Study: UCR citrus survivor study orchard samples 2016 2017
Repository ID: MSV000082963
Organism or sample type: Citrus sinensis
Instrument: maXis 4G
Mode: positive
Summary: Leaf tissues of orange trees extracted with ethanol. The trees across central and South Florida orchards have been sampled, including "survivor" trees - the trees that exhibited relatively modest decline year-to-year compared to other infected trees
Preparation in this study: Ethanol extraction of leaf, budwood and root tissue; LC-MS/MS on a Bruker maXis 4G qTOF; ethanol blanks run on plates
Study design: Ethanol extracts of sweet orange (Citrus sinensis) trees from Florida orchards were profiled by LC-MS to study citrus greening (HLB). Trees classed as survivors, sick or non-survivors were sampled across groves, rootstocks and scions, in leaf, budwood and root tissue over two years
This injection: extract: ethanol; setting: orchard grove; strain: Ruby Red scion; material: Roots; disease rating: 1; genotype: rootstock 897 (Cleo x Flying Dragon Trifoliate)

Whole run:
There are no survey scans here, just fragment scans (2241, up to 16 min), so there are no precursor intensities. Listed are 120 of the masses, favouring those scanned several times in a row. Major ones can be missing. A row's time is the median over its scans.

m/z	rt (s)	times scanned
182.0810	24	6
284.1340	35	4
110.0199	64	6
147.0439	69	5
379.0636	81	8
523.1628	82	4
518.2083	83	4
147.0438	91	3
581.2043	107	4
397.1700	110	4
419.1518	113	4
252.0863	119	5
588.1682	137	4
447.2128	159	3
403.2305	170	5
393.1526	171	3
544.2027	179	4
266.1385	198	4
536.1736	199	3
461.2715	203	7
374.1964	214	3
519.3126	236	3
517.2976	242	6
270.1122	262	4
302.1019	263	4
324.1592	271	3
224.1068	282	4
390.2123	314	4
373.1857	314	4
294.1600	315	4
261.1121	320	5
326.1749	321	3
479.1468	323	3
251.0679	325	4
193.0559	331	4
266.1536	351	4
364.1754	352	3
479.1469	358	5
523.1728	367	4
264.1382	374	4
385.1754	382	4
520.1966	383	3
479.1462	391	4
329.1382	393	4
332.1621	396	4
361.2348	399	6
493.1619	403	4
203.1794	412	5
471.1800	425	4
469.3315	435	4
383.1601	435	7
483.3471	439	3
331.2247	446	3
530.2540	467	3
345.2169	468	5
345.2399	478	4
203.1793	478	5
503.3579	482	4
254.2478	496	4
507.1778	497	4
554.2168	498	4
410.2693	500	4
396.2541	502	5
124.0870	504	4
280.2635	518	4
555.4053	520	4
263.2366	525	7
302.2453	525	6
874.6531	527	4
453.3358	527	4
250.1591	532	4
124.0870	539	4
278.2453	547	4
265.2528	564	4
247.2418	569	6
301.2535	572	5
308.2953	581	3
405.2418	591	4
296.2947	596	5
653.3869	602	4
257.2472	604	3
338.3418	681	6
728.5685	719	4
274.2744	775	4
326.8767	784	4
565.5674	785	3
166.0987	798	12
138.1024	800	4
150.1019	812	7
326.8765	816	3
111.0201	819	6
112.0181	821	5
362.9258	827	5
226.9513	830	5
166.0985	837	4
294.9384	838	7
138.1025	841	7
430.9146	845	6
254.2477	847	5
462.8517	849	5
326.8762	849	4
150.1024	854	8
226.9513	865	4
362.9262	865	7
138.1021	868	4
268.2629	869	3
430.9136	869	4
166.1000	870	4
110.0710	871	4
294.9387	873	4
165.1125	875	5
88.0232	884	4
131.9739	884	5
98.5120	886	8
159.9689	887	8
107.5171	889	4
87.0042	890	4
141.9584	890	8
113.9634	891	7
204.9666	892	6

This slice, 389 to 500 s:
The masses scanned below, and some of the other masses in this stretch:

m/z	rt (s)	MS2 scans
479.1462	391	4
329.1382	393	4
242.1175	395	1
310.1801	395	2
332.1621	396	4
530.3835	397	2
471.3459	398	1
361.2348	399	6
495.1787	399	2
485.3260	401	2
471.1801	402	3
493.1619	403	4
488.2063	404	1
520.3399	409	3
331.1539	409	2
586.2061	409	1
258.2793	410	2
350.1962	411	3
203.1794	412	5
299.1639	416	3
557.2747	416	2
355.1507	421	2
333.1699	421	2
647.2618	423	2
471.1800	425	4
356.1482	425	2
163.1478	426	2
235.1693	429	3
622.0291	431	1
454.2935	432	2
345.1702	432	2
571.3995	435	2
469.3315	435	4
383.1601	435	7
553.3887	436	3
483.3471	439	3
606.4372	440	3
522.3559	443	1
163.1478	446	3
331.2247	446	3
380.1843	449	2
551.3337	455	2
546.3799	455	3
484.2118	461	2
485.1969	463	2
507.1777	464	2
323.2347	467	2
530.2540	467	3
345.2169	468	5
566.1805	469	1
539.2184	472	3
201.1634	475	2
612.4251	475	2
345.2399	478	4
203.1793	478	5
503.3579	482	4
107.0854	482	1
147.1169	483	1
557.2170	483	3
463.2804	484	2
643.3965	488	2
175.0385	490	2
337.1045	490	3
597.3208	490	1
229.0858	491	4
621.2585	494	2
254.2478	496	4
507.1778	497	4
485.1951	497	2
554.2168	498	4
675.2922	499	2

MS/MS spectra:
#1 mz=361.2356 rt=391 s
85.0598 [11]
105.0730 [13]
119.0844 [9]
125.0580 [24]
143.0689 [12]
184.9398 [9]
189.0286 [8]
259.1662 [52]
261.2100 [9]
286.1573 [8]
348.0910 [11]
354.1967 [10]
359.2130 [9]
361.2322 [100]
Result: Ion formula probably C20H34NaO4+. This scan alone may not settle the call.

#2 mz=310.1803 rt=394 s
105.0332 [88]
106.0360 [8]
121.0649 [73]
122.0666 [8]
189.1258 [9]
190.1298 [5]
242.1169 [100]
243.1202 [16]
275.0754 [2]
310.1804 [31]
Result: Ion formula C20H24NO2+; adduct and structure open. (p = 1.00).
Fragment ions: 310.1804 precursor | 242.1169 C15H16NO2+ loss of C5H8 | 121.0649 C8H9O+ | 105.0332 C7H5O+

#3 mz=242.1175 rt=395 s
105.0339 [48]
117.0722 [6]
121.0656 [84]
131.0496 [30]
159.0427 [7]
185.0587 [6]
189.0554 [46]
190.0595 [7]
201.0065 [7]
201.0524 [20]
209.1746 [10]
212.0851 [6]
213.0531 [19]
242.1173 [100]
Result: Ion formula C15H16NO2+; adduct and structure open. (p = 1.00).
Fragment ions: 242.1173 precursor | 185.0587 C12H9O2+ loss of C3H7N | 131.0496 C9H7O+ | 121.0656 C8H9O+ | 105.0339 C7H5O+

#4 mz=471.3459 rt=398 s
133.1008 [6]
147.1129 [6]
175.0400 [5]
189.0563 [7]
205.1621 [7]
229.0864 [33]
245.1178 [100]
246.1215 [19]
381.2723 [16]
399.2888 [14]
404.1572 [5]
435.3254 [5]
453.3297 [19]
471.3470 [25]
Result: Ion formula probably C30H47O4+. (p = 0.88).
Fragment ions: 471.3470 precursor | 435.3254 C30H43O2+ loss of 2 H2O | 399.2888 C26H39O3+ loss of C4H8O | 245.1178 C15H17O3+ | 229.0864 C14H13O3+ | 133.1008 C10H13+

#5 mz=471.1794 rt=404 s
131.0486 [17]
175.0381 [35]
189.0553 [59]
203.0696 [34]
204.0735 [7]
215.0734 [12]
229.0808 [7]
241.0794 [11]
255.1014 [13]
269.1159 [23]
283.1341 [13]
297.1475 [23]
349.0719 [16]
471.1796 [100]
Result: Ion C29H27O6+, likely [M+H]+ of C29H26O6; structure open. (p = 0.91). Likely class: Coumarins and derivatives.
Fragment ions: 471.1796 precursor | 297.1475 C19H21O3+ | 269.1159 C17H17O3+ | 255.1014 C16H15O3+ | 203.0696 C12H11O3+ | 189.0553 C11H9O3+ | 175.0381 C10H7O3+ | 131.0486 C9H7O+

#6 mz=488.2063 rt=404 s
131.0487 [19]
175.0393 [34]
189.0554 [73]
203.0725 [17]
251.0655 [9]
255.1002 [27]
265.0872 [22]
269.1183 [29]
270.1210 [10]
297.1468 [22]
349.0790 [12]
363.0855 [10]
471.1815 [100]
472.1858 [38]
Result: Comes out with scan 5, and together they fit one molecule, C29H26O6, as [M+H]+ there and [M+NH4]+ here. That would make the ion C29H30NO6+.

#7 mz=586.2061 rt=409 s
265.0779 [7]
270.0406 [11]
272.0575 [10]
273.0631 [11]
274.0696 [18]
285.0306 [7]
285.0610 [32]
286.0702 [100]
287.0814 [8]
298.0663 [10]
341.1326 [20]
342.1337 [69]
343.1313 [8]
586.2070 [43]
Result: Ion C33H32NO9+, likely [M+H]+ of C33H31NO9; structure open. (p = 0.90). Likely class: Quinolines and derivatives.
Fragment ions: 586.2070 precursor | 343.1313 C23H19O3+ | 342.1337 C19H20NO5+ | 341.1326 C27H17+ | 286.0702 C15H12NO5+ | 285.0610 C12H13O8+ | 274.0696 C14H12NO5+ | 273.0631 C14H11NO5+•

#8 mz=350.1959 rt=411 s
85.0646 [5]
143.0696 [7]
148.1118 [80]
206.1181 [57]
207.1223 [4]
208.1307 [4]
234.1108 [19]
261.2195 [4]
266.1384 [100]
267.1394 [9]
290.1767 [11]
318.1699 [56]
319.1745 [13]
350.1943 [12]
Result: Ion C19H28NO5+, likely [M+H]+ of C19H27NO5; structure open. (p = 0.96).
Fragment ions: 350.1943 precursor | 318.1699 C18H24NO4+ loss of CH4O | 266.1384 C14H20NO4+ loss of C5H8O | 206.1181 C12H16NO2+ | 148.1118 C10H14N+ | 143.0696 C7H11O3+ | 85.0646 C5H9O+

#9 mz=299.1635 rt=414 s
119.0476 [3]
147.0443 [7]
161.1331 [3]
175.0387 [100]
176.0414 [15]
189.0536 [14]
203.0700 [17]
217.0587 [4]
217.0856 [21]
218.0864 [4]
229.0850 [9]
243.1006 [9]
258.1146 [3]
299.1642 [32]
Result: [M+H]+ of C19H22O3. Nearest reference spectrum 8-geranylumbelliferone, CC(C)=CCCC(C)=CCc1c(O)ccc2ccc(=O)oc12; the fit is partial, so an isomer is as likely. The spectrum does not separate it from ostruthin (CC(C)=CCCC(C)=CCc1cc2ccc(=O)oc2cc1O).
Fragment ions: 299.1642 precursor | 243.1006 C15H15O3+ loss of C4H8 | 229.0850 C14H13O3+ loss of C5H10 | 217.0856 C13H13O3+ loss of C6H10 | 203.0700 C12H11O3+ loss of C7H12 | 189.0536 C11H9O3+ | 175.0387 C10H7O3+ | 147.0443 C9H7O2+

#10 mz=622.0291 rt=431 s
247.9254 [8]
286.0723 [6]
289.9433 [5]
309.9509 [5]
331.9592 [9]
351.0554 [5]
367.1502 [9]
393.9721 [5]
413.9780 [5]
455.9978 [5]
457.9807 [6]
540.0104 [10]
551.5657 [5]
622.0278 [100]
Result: No formula scored well. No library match.

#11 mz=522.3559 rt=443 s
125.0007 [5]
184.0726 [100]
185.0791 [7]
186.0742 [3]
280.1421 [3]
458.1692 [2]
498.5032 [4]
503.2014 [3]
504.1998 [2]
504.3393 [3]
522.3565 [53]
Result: Ion formula C26H53NO7P+; adduct and structure open. This scan alone may not settle the call. (p = 0.96).
Fragment ions: 522.3565 precursor | 184.0726 C5H15NO4P+

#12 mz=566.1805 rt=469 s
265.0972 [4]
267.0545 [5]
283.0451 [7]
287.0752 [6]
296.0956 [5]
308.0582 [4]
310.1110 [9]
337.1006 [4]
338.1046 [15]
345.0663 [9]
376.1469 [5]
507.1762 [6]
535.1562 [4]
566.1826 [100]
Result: Level 4: C23H25F2N7O8 | [M+H]+.
Fragment ions: 566.1826 precursor | 507.1762 C22H26FN5O8+• | 376.1469 C19H20F2N3O3+ | 345.0663 C20H10FN2O3+ | 337.1006 C17H11F2N6+ | 287.0752 C12H15O8+

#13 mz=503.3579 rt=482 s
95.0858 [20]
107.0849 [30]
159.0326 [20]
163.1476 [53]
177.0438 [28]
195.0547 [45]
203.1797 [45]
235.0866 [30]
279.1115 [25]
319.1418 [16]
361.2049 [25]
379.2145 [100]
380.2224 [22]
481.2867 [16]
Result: Fragments with one fitting formula: 163.1476 C12H19+, 107.0849 C8H11+, 95.0858 C7H11+. No formula scored well. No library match.

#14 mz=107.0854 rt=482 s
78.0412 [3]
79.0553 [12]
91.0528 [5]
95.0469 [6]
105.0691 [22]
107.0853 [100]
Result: Ion formula C8H11+; adduct and structure open. May be an in-source fragment.

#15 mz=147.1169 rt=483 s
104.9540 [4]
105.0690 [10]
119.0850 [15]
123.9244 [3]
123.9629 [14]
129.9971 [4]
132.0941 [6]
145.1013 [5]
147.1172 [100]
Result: Ion formula C11H15+; adduct and structure open. (p = 0.96).
Fragment ions: 147.1172 precursor | 132.0941 C10H12+• | 119.0850 C9H11+ loss of C2H4 | 105.0690 C8H9+ loss of C3H6

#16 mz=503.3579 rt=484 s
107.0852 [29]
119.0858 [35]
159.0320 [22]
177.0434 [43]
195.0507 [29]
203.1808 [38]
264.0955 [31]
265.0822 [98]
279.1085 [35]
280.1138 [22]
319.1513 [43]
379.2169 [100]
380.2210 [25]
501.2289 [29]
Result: Fragments with one fitting formula: 119.0858 C9H11+, 107.0852 C8H11+. No formula scored well. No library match.

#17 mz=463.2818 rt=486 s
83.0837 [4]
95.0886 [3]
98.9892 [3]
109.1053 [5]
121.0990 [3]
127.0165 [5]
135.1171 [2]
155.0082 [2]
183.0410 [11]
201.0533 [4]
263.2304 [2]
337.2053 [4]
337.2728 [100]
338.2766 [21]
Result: Ion C23H44O7P+, likely [M+H]+ of C23H43O7P; structure open. (p = 0.91). Likely class: Glycerophospholipids. This scan alone may not settle the call.
Ranked candidates for C23H43O7P [M+H]+: CCCCCC=CCC=CCCCCCCCC(=O)OCC(O)COP(=O)(O)OCC (0.45) | CCCCCC=CCC=CCCCCCCCC(=O)OCC(O)COP(=O)(OC)OC (in silico) (0.04) | CCCCCC=CCC=CCCCCCCCC(=O)OC(CO)COP(=O)(O)OCC (in silico) (0.03) | not listed (0.48)
Fragment ions: 337.2728 C21H37O3+ | 183.0410 C5H12O5P+

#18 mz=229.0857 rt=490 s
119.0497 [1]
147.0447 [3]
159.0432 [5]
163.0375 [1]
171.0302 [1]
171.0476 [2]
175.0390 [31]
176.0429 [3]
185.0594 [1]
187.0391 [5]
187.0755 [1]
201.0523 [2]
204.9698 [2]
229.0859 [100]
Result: Ion C14H13O3+, likely [M+H]+ of C14H12O3; structure open. This scan alone may not settle the call. (p = 0.91).
Ranked candidates for C14H12O3 [M+H]+: Seselin, CC1(C)C=Cc2c(ccc3ccc(=O)oc23)O1 (0.17) | Xanthyletin, CC1(C)C=Cc2cc3ccc(=O)oc3cc2O1 (0.10) | not listed (0.73)
Fragment ions: 229.0859 precursor | 187.0755 C12H11O2+ loss of C2H2O | 187.0391 C11H7O3+ loss of C3H6 | 175.0390 C10H7O3+ loss of C4H6 | 159.0432 C10H7O2+ loss of C4H6O | 147.0447 C9H7O2+ loss of C5H6O

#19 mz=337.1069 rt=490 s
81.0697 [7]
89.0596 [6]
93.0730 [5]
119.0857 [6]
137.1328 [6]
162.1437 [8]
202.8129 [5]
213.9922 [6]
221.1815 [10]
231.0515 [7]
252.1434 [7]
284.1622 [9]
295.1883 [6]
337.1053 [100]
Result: Fragments with one fitting formula: 119.0857 C9H11+, 89.0596 C4H9O2+, 81.0697 C6H9+. Commonly read as 89.0596 (polyethylene glycol unit), though other structures fit. No formula scored well. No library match.

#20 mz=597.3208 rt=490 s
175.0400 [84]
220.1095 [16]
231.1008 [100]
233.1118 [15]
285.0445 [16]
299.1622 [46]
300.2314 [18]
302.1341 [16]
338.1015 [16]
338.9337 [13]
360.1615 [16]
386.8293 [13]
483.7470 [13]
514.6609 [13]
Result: Ion formula C38H45O6+; adduct and structure open. This scan alone may not settle the call.

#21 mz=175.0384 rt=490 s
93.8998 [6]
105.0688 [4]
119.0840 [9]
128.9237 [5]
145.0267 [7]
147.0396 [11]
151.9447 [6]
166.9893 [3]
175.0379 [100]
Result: Ion formula C10H7O3+; adduct and structure open. This scan alone may not settle the call.

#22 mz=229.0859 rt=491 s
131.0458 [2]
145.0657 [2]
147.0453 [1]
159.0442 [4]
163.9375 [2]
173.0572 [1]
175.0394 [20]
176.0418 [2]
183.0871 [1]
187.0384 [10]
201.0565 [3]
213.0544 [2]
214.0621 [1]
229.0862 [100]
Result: Ion C14H13O3+, likely [M+H]+ of C14H12O3; structure open. This scan alone may not settle the call. (p = 0.91).
Ranked candidates for C14H12O3 [M+H]+: Seselin, CC1(C)C=Cc2c(ccc3ccc(=O)oc23)O1 (0.17) | Xanthyletin, CC1(C)C=Cc2cc3ccc(=O)oc3cc2O1 (0.10) | not listed (0.73)
Fragment ions: 229.0862 precursor | 213.0544 C13H9O3+ loss of CH4 | 187.0384 C11H7O3+ loss of C3H6 | 175.0394 C10H7O3+ loss of C4H6 | 159.0442 C10H7O2+ loss of C4H6O

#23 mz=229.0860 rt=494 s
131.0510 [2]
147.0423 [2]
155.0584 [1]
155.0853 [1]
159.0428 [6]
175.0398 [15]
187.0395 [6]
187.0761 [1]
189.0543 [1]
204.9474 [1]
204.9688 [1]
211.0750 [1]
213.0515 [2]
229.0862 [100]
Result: Ion formula C14H13O3+; adduct and structure open. This scan alone may not settle the call.

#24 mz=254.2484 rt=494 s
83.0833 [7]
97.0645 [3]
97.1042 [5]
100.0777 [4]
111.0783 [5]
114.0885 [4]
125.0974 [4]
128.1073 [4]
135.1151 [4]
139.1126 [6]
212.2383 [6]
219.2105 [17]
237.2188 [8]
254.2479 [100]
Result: Ion formula C16H32NO+; adduct and structure open. This scan alone may not settle the call.

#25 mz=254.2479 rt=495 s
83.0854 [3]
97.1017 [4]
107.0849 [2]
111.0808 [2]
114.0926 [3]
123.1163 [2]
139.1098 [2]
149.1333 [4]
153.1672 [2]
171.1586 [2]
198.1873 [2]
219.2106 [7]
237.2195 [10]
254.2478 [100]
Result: Ion formula probably C16H32NO+. (p = 0.90).
Fragment ions: 254.2478 precursor | 219.2106 C16H27+ loss of H2O + NH3 | 123.1163 C9H15+ | 111.0808 C7H11O+ | 107.0849 C8H11+ | 97.1017 C7H13+ | 83.0854 C6H11+

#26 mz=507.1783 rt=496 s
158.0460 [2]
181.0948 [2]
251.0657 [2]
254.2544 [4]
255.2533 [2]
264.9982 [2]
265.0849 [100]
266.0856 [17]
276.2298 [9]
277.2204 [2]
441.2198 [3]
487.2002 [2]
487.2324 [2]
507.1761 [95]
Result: Ion formula probably C30H28NaO6+. This scan alone may not settle the call. (p = 0.84).
Fragment ions: 507.1761 precursor | 265.0849 C17H13O3+

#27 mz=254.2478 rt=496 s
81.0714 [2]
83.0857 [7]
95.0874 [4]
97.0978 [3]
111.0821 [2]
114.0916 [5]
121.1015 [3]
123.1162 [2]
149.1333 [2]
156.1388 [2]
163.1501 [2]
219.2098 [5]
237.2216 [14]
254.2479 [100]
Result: Probably FA 16:1 amide, C16H31NO, as [M+H]+. (p = 0.75).
Fragment ions: 254.2479 precursor | 237.2216 C16H29O+ loss of NH3 | 219.2098 C16H27+ loss of H2O + NH3 | 156.1388 C9H18NO+ loss of C7H14 | 123.1162 C9H15+ | 121.1015 C9H13+ | 114.0916 C6H12NO+ | 83.0857 C6H11+

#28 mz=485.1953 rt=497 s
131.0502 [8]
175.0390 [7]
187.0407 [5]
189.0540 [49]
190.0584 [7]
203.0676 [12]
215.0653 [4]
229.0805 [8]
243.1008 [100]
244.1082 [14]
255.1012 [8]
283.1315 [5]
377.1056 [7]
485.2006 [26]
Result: Ion formula C30H29O6+; adduct and structure open. (p = 0.93). Likely class: Coumarins and derivatives. This scan alone may not settle the call.
Fragment ions: 485.2006 precursor | 283.1315 C18H19O3+ | 255.1012 C16H15O3+ | 244.1082 C15H16O3+• | 243.1008 C15H15O3+ | 189.0540 C11H9O3+ | 175.0390 C10H7O3+

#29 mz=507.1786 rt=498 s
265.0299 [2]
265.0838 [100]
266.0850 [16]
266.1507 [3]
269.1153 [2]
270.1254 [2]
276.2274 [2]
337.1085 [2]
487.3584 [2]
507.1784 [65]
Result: Ion formula probably C30H28NaO6+. (p = 0.86).
Fragment ions: 507.1784 precursor | 265.0838 C15H14NaO3+

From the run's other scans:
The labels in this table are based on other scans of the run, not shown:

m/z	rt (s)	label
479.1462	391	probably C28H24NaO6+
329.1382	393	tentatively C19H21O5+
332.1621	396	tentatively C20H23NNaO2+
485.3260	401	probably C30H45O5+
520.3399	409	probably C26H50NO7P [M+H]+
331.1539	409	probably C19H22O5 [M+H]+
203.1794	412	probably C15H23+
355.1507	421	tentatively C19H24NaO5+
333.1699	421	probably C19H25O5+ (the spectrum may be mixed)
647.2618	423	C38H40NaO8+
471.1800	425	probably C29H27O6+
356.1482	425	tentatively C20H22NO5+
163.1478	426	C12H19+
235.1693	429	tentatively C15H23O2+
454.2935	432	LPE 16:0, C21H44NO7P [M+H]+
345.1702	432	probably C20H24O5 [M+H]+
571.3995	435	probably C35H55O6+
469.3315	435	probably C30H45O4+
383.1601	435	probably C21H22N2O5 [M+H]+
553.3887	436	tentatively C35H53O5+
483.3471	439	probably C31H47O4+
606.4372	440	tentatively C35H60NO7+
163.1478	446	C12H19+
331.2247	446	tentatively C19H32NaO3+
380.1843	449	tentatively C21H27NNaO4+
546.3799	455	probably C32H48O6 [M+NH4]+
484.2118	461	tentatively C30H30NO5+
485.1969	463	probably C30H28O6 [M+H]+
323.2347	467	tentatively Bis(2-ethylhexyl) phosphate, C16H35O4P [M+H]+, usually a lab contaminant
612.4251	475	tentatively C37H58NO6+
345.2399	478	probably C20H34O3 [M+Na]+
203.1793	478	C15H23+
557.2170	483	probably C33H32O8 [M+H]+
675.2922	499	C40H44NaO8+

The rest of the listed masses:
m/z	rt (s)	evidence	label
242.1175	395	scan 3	C15H16NO2+
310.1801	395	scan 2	C20H24NO2+
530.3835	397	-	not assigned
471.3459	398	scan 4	tentatively C30H47O4+
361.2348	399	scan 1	tentatively C20H34NaO4+
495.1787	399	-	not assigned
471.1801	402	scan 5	probably C29H26O6 [M+H]+
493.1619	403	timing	probably [M+Na]+ of the molecule that gives 471.1801 (C29H26O6)
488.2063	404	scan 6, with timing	probably [M+NH4]+ of the molecule that gives 471.1801 (C29H26O6)
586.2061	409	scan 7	probably C33H31NO9 [M+H]+
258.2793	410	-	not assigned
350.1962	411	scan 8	probably C19H27NO5 [M+H]+
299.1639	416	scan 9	tentatively 8-geranylumbelliferone or an isomer, C19H22O3 [M+H]+
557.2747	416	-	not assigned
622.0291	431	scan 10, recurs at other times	not assigned (perhaps background, or a peak's tail)
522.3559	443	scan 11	probably C26H53NO7P+
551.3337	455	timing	probably [M+Na]+ of the molecule that gives 546.3799 (C32H48O6)
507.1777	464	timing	probably [M+Na]+ of the molecule that gives 485.1969 (C30H28O6)
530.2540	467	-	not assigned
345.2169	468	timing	probably [M+Na]+ of the molecule that gives 323.2347 (tentatively Bis(2-ethylhexyl) phosphate), usually a lab contaminant
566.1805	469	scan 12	probably C23H25F2N7O8 [M+H]+
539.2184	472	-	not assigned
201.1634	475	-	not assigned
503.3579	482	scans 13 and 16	not assigned
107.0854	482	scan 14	probably C8H11+
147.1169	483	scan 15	C11H15+
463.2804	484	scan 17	probably C23H43O7P [M+H]+
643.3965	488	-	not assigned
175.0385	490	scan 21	probably C10H7O3+
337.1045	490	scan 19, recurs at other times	not assigned (perhaps background, or a peak's tail)
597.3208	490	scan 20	probably C38H45O6+
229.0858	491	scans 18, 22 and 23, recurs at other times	probably C14H12O3 [M+H]+ (perhaps background, or a peak's tail)
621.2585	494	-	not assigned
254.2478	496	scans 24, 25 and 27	likely FA 16:1 amide, C16H31NO [M+H]+
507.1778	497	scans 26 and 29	tentatively C30H28NaO6+
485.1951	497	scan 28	probably C30H29O6+
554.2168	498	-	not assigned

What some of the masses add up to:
- At 402 s, 3 masses probably come from one molecule, C29H26O6: 471.1801 [M+H]+, 493.1619 [M+Na]+ and 488.2063 [M+NH4]+.
- At 455 s, 2 masses probably come from one molecule, C32H48O6: 546.3799 [M+NH4]+ and 551.3337 [M+Na]+.
- At 463 s, 2 masses probably come from one molecule, C30H28O6: 485.1969 [M+H]+ and 507.1777 [M+Na]+.
- At 467 s, 2 masses probably come from one molecule, tentatively Bis(2-ethylhexyl) phosphate (C16H35O4P), usually a lab contaminant: 323.2347 [M+H]+ and 345.2169 [M+Na]+.